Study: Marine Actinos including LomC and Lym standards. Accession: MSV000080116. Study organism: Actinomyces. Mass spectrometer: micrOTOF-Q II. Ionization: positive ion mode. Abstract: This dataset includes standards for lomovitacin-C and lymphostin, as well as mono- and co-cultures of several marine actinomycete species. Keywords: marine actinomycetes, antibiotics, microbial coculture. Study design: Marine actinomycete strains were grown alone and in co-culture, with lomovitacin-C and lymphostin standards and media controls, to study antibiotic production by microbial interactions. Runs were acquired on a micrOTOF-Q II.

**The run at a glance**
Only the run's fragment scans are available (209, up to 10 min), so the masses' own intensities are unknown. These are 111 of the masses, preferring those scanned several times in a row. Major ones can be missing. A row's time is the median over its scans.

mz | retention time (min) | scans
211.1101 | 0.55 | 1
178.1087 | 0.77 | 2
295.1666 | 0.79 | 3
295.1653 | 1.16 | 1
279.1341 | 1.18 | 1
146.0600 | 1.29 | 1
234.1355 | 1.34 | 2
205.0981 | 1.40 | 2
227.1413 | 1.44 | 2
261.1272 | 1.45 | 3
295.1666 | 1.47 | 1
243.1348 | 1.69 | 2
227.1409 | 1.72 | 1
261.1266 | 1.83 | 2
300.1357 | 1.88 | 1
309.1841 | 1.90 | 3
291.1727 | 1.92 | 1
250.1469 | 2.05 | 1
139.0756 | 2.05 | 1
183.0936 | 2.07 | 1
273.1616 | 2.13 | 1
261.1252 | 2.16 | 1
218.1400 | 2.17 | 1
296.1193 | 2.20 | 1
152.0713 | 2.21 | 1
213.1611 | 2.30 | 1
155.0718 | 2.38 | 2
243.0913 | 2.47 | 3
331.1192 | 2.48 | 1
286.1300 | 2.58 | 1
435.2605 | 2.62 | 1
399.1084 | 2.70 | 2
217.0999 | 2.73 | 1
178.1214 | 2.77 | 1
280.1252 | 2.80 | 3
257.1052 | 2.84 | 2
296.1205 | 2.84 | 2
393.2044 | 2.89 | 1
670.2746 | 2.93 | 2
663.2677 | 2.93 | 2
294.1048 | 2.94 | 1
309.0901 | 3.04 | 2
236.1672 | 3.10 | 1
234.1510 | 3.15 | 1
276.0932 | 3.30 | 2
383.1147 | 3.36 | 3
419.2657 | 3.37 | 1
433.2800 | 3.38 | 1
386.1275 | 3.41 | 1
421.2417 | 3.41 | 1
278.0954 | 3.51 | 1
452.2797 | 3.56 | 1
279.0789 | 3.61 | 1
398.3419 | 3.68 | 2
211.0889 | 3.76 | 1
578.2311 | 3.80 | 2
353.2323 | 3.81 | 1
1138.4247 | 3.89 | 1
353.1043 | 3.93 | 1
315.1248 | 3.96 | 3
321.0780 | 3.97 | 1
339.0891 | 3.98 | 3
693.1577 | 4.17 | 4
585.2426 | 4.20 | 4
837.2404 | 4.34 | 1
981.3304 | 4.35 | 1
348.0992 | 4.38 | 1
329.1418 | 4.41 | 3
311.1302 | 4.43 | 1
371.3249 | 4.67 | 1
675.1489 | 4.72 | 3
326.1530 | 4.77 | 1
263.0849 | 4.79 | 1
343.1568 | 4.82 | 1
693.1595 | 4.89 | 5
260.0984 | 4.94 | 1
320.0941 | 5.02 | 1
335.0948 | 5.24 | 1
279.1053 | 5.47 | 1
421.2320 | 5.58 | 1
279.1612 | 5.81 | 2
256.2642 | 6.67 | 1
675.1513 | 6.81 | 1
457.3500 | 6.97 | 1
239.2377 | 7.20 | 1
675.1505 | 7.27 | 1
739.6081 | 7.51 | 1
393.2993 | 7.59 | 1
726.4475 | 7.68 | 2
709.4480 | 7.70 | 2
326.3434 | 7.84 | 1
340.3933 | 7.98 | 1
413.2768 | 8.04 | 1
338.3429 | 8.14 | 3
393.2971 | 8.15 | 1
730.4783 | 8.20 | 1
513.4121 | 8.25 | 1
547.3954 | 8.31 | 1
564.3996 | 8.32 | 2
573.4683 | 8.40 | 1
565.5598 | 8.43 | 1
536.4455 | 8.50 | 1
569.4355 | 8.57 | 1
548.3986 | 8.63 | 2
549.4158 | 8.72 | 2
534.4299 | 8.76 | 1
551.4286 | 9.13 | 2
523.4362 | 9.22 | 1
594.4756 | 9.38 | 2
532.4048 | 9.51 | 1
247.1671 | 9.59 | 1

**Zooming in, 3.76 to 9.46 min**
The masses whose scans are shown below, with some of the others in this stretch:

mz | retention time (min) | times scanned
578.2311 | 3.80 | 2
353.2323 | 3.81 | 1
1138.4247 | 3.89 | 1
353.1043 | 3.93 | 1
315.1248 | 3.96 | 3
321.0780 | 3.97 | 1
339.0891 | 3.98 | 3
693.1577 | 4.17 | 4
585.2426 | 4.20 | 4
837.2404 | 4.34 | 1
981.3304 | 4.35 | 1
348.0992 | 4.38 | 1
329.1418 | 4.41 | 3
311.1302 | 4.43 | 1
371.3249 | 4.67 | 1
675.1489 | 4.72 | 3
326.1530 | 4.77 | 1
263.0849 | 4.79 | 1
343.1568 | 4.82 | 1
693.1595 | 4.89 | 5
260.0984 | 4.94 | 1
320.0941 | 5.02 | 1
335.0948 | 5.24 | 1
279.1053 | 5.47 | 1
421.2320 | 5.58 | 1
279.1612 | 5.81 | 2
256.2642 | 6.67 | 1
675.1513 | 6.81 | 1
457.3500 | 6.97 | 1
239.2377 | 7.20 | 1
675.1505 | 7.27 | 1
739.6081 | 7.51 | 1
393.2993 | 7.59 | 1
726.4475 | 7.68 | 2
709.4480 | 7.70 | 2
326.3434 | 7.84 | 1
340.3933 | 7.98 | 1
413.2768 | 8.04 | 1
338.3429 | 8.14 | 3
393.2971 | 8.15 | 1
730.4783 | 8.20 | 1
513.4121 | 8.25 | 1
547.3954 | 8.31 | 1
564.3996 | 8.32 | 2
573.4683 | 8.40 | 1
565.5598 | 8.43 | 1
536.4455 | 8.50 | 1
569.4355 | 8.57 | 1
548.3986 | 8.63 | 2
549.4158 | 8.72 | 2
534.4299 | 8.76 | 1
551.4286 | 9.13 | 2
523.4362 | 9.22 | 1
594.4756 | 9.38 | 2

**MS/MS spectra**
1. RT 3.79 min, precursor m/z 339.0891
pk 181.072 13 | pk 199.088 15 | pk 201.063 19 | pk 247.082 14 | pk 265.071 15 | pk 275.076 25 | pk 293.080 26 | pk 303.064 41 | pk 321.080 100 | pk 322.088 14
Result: Mass differences fit H2O to 321.080, 2 H2O to 303.064, CH2O2 to 293.080. Formula: undetermined. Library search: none.

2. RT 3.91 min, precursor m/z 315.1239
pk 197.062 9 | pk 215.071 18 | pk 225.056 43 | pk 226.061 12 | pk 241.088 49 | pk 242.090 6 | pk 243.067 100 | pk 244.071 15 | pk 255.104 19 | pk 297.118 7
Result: C18H19O5+; most likely C18H18O5 as [M+H]+. No structure assigned.
Peaks:
  197.062 C13H9O2+
  215.071 C13H11O3+
  225.056 C14H9O3+ (loss of C4H10O2)
  241.088 C15H13O3+ (loss of C3H6O2)
  243.067 C14H11O4+ (loss of C4H8O)
  255.104 C16H15O3+ (loss of C2H4O2)
Chance of each structure for C18H18O5 [M+H]+:
  CCC1(O)CC(=O)c2c(cc3cccc(O)c3c2O)C1C(C)=O 0.18
  something else 0.82

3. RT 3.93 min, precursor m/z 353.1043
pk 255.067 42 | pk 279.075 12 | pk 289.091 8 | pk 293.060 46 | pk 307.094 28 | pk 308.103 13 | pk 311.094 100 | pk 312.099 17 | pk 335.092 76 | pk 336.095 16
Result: Mass differences fit H2O to 335.092, C2H2O to 311.094, CH2O2 to 307.094. Formula: undetermined. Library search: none.

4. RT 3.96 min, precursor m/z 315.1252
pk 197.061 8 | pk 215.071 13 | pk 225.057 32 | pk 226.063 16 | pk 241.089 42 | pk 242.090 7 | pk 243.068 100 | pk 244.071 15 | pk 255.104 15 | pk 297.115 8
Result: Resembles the [M+H]+ spectrum of Metamycin A (CC(=O)C1c2cc3cccc(O)c3c(O)c2C(=O)CC1(O)C(C)C, m/z 329.1384); the precursor differs by -CH2. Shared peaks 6, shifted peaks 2. Ion C18H19O5+, neutral C18H18O5. The link is tentative.
Peaks:
  215.071 C13H11O3+
  225.057 C14H9O3+ (loss of C4H10O2)
  241.089 C15H13O3+ (loss of C3H6O2)
  243.068 C14H11O4+ (loss of C4H8O)
  255.104 C16H15O3+ (loss of C2H4O2)
  297.115 C18H17O4+ (loss of H2O)

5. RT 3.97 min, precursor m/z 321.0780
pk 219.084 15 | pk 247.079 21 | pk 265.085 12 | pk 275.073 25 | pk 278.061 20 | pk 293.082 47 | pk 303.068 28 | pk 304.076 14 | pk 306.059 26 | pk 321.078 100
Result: Composition C19H13O5+; not identified further. Another ion of the same compound would help confirm this.
Peaks:
  265.085 C17H13O3+ (loss of C2O2)
  275.073 C18H11O3+ (loss of CH2O2)
  293.082 C18H13O4+ (loss of CO)
  303.068 C19H11O4+ (loss of H2O)
  321.078 C19H13O5+ precursor

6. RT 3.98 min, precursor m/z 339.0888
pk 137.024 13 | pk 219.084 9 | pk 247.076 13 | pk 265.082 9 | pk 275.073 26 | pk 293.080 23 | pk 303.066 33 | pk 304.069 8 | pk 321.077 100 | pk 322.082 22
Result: C19H15O6+; most likely C19H14O6 as [M+H]+. No structure assigned.
Peaks:
  137.024 C7H5O3+
  247.076 C17H11O2+ (loss of C2H4O4)
  275.073 C18H11O3+ (loss of CH2O2 + H2O)
  293.080 C18H13O4+ (loss of CH2O2)
  303.066 C19H11O4+ (loss of 2 H2O)
  321.077 C19H13O5+ (loss of H2O)

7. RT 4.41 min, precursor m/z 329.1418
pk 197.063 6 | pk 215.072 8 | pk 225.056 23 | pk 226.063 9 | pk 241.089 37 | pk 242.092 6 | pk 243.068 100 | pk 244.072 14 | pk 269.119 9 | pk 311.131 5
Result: [M+H]+ of C19H20O5; best candidate, uncertain: Metamycin A, CC(=O)C1c2cc3cccc(O)c3c(O)c2C(=O)CC1(O)C(C)C. Class: Naphthalenes.
Peaks:
  215.072 C13H11O3+
  225.056 C14H9O3+
  241.089 C15H13O3+ (loss of C4H8O2)
  243.068 C14H11O4+ (loss of C5H10O)
  269.119 C17H17O3+ (loss of C2H4O2)
  311.131 C19H19O4+ (loss of H2O)
Chance of each structure for C19H20O5 [M+H]+:
  Metamycin A, CC(=O)C1c2cc3cccc(O)c3c(O)c2C(=O)CC1(O)C(C)C 0.56
  something else 0.44

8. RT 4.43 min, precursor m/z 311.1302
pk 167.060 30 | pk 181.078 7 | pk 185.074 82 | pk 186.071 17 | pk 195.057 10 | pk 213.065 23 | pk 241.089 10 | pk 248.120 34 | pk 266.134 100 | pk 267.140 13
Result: Composition C19H19O4+; not identified further. Another ion of the same compound would help confirm this. Much of the strong signal is not assigned to this ion.

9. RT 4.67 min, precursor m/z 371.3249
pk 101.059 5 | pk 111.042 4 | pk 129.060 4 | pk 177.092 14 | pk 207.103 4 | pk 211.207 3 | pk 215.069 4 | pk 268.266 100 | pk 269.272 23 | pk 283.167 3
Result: Tentative composition C21H43N2O3+.
Peaks:
  101.059 C5H9O2+
  177.092 C11H13O2+
  268.266 C17H34NO+

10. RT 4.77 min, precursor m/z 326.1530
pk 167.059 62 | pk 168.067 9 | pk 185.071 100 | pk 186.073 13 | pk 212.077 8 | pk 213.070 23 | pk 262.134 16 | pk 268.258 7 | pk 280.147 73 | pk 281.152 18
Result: C18H20N3O3+; most likely C18H19N3O3 as [M+H]+. No structure assigned.
Peaks:
  167.059 C11H7N2+
  168.067 C8H10NO3+
  185.071 C11H9N2O+
  213.070 C17H9+
  262.134 C17H16N3+ (loss of CH2O2 + H2O)
  280.147 C17H18N3O+ (loss of CH2O2)
Chance of each structure for C18H19N3O3 [M+H]+:
  CCC(C)C(NC(=O)c1cc2c(cn1)[nH]c1ccccc12)C(=O)O 0.12
  CCC(C)C(NC(=O)c1nccc2c1[nH]c1ccccc12)C(=O)O (in silico) 0.09
  CC(C)CC(NC(=O)c1cc2c(cn1)[nH]c1ccccc12)C(=O)O 0.05
  something else 0.74

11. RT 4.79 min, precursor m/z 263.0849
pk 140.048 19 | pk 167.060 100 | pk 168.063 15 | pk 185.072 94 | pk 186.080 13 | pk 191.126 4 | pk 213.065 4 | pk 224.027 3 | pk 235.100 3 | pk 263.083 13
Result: [M+H]+ of C16H10N2O2; best candidate, uncertain: furan-2-yl(9H-pyrido[3,4-b]indol-1-yl)methanone, O=C(c1ccco1)c1nccc2c1[nH]c1ccccc12.

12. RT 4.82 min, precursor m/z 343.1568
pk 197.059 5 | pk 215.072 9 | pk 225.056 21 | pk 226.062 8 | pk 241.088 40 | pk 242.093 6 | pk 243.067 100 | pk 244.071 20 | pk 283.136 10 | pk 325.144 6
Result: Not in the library, but it fragments like Metamycin A (CC(=O)C1c2cc3cccc(O)c3c(O)c2C(=O)CC1(O)C(C)C) offset by +14.0157 = +CH2. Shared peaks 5, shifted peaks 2. That gives C20H22O5 ([M+H]+). Reads as one more CH2 (methylated form or homolog). The link is tentative.
Peaks:
  215.072 C13H11O3+
  225.056 C14H9O3+
  241.088 C15H13O3+
  243.067 C14H11O4+
  283.136 C18H19O3+ (loss of C2H4O2)
  325.144 C20H21O4+ (loss of H2O)

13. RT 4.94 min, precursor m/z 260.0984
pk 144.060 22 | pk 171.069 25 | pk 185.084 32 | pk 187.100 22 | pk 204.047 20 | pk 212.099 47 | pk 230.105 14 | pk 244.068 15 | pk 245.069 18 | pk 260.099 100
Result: Formula: undetermined. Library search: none.

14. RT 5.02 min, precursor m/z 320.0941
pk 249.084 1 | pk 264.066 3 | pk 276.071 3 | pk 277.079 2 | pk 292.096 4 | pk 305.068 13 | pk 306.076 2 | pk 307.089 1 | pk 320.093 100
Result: Composition C19H14NO4+; not identified further.
Peaks:
  264.066 C16H10NO3+ (loss of C3H4O)
  292.096 C18H14NO3+ (loss of CO)
  306.076 C18H12NO4+ (loss of CH2)
  320.093 C19H14NO4+ precursor

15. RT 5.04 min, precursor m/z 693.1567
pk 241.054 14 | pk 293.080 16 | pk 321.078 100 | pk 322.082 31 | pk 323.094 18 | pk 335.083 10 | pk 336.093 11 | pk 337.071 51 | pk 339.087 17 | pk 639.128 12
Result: Candidate ion formulas, none certain: C33H29N2O15+ 0.10. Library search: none.

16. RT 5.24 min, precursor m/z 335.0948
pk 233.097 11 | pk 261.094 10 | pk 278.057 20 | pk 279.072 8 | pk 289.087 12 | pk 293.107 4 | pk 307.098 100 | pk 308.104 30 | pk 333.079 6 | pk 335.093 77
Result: Tentative composition C20H15O5+.
Peaks:
  233.097 C17H13O+
  261.094 C18H13O2+ (loss of C2H2O3)
  289.087 C19H13O3+ (loss of CH2O2)
  307.098 C19H15O4+ (loss of CO)
  335.093 C20H15O5+ precursor

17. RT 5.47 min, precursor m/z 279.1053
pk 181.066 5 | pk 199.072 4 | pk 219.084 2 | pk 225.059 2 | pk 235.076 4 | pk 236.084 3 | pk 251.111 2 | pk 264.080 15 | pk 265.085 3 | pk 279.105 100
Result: Tentative composition C18H15O3+.
Peaks:
  181.066 C13H9O+ (loss of C5H6O2)
  235.076 C16H11O2+ (loss of C2H4O)
  279.105 C18H15O3+ precursor

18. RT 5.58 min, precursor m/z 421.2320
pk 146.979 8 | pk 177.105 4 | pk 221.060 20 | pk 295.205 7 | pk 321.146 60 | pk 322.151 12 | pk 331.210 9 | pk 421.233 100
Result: C18H39NaO7P+; most likely C18H39O7P as [M+Na]+. No structure assigned.
Peaks:
  295.205 C14H32O4P+
  321.146 C12H27NaO6P+
  421.233 C18H39NaO7P+ precursor
Chance of each structure for C18H39O7P [M+Na]+:
  Tri(butoxyethyl)phosphate, CCCCOCCOP(=O)(OCCOCCCC)OCCOCCCC 0.16
  something else 0.84

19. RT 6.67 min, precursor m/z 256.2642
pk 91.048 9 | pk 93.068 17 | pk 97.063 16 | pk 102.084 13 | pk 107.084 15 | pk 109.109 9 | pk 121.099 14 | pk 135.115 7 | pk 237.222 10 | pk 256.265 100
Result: Candidate ion formulas, none certain: C16H34NO+ 0.18. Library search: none.

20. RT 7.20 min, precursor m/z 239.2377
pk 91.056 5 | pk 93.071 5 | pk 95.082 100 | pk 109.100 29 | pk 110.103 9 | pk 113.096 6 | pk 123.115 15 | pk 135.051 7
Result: Tentative composition C16H31O+. Much of the strong signal is not assigned to this ion.

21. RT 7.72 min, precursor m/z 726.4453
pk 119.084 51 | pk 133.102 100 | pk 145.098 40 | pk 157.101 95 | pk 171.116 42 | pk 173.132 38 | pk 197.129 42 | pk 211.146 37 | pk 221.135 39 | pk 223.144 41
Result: Tentative composition C38H64NO12+.
Peaks:
  133.102 C10H13+
  157.101 C12H13+
  171.116 C13H15+
  173.132 C13H17+
  221.135 C17H17+

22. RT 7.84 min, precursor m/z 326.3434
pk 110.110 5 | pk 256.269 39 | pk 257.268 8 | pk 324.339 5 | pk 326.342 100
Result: Tentative composition C21H44NO+.

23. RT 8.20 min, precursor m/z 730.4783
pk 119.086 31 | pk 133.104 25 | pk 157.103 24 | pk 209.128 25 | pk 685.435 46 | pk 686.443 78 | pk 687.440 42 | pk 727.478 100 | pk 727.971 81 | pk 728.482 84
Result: Tentative composition C38H68NO12+. Much of the strong signal is not assigned to this ion.

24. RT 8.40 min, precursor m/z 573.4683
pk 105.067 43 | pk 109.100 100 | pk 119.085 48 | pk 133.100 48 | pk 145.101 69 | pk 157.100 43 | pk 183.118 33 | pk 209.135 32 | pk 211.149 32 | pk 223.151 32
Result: Candidate ion formulas, none certain: C35H61N2O4+ 0.10. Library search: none.

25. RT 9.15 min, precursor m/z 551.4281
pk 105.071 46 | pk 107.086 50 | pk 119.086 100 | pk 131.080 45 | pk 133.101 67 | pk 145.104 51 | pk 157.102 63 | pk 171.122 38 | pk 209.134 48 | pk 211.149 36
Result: Small ions: 131.080 C5H11N2O2+. Formula: undetermined. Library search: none.

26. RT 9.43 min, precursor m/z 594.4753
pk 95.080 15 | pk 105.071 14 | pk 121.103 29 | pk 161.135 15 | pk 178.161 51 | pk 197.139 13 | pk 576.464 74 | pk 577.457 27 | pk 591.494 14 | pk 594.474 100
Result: Tentative composition C35H64NO6+.
Peaks:
  105.071 C8H9+
  121.103 C9H13+
  178.161 C12H20N+
  576.464 C35H62NO5+ (loss of H2O)
  594.474 C35H64NO6+ precursor

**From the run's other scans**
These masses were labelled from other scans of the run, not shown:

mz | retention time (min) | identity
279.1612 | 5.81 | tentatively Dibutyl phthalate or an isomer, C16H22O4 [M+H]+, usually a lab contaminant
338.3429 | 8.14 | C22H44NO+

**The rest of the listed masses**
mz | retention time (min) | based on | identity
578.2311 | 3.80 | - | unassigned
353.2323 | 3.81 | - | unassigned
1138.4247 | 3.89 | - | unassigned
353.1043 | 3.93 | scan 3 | unassigned
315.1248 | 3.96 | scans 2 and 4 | probably C18H18O5 [M+H]+
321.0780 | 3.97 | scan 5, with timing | probably [M+H-H2O]+ of the molecule that gives 339.0891 (C19H14O6)
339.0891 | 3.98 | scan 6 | probably C19H14O6 [M+H]+
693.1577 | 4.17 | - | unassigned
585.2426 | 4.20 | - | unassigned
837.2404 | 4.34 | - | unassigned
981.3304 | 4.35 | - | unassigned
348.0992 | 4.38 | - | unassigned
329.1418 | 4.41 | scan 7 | tentatively Metamycin A, C19H20O5 [M+H]+
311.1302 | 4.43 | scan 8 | probably C19H19O4+ (the spectrum may be mixed)
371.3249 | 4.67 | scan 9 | tentatively C21H43N2O3+
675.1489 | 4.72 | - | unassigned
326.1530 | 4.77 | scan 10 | probably C18H19N3O3 [M+H]+
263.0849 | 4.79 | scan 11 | tentatively furan-2-yl(9H-pyrido[3,4-b]indol-1-yl)methanone, C16H10N2O2 [M+H]+
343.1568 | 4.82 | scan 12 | probably C20H22O5 [M+H]+
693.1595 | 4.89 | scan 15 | unassigned
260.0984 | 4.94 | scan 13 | unassigned
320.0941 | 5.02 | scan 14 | C19H14NO4+
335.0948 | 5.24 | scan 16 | tentatively C20H15O5+
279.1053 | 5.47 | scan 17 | tentatively C18H15O3+
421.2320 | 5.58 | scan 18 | probably C18H39O7P [M+Na]+
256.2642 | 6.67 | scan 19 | unassigned
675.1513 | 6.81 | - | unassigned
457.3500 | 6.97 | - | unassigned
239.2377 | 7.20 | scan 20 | tentatively C16H31O+ (the spectrum may be mixed)
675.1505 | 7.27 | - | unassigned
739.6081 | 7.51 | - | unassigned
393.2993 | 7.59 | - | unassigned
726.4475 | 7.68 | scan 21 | tentatively C38H64NO12+
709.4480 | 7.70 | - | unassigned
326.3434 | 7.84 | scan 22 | tentatively C21H44NO+
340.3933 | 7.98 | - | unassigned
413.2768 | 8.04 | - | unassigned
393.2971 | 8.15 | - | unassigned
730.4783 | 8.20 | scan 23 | tentatively C38H68NO12+ (the spectrum may be mixed)
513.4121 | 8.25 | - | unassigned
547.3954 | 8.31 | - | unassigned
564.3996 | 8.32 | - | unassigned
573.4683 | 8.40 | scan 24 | unassigned
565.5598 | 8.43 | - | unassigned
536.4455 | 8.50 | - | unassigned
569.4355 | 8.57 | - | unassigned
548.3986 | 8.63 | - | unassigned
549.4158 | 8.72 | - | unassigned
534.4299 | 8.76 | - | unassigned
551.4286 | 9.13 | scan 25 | unassigned
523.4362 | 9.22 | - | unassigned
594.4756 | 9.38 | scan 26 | tentatively C35H64NO6+

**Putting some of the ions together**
- At 3.98 min, 2 masses probably come from one molecule, C19H14O6: 339.0891 [M+H]+ and 321.0780 [M+H-H2O]+.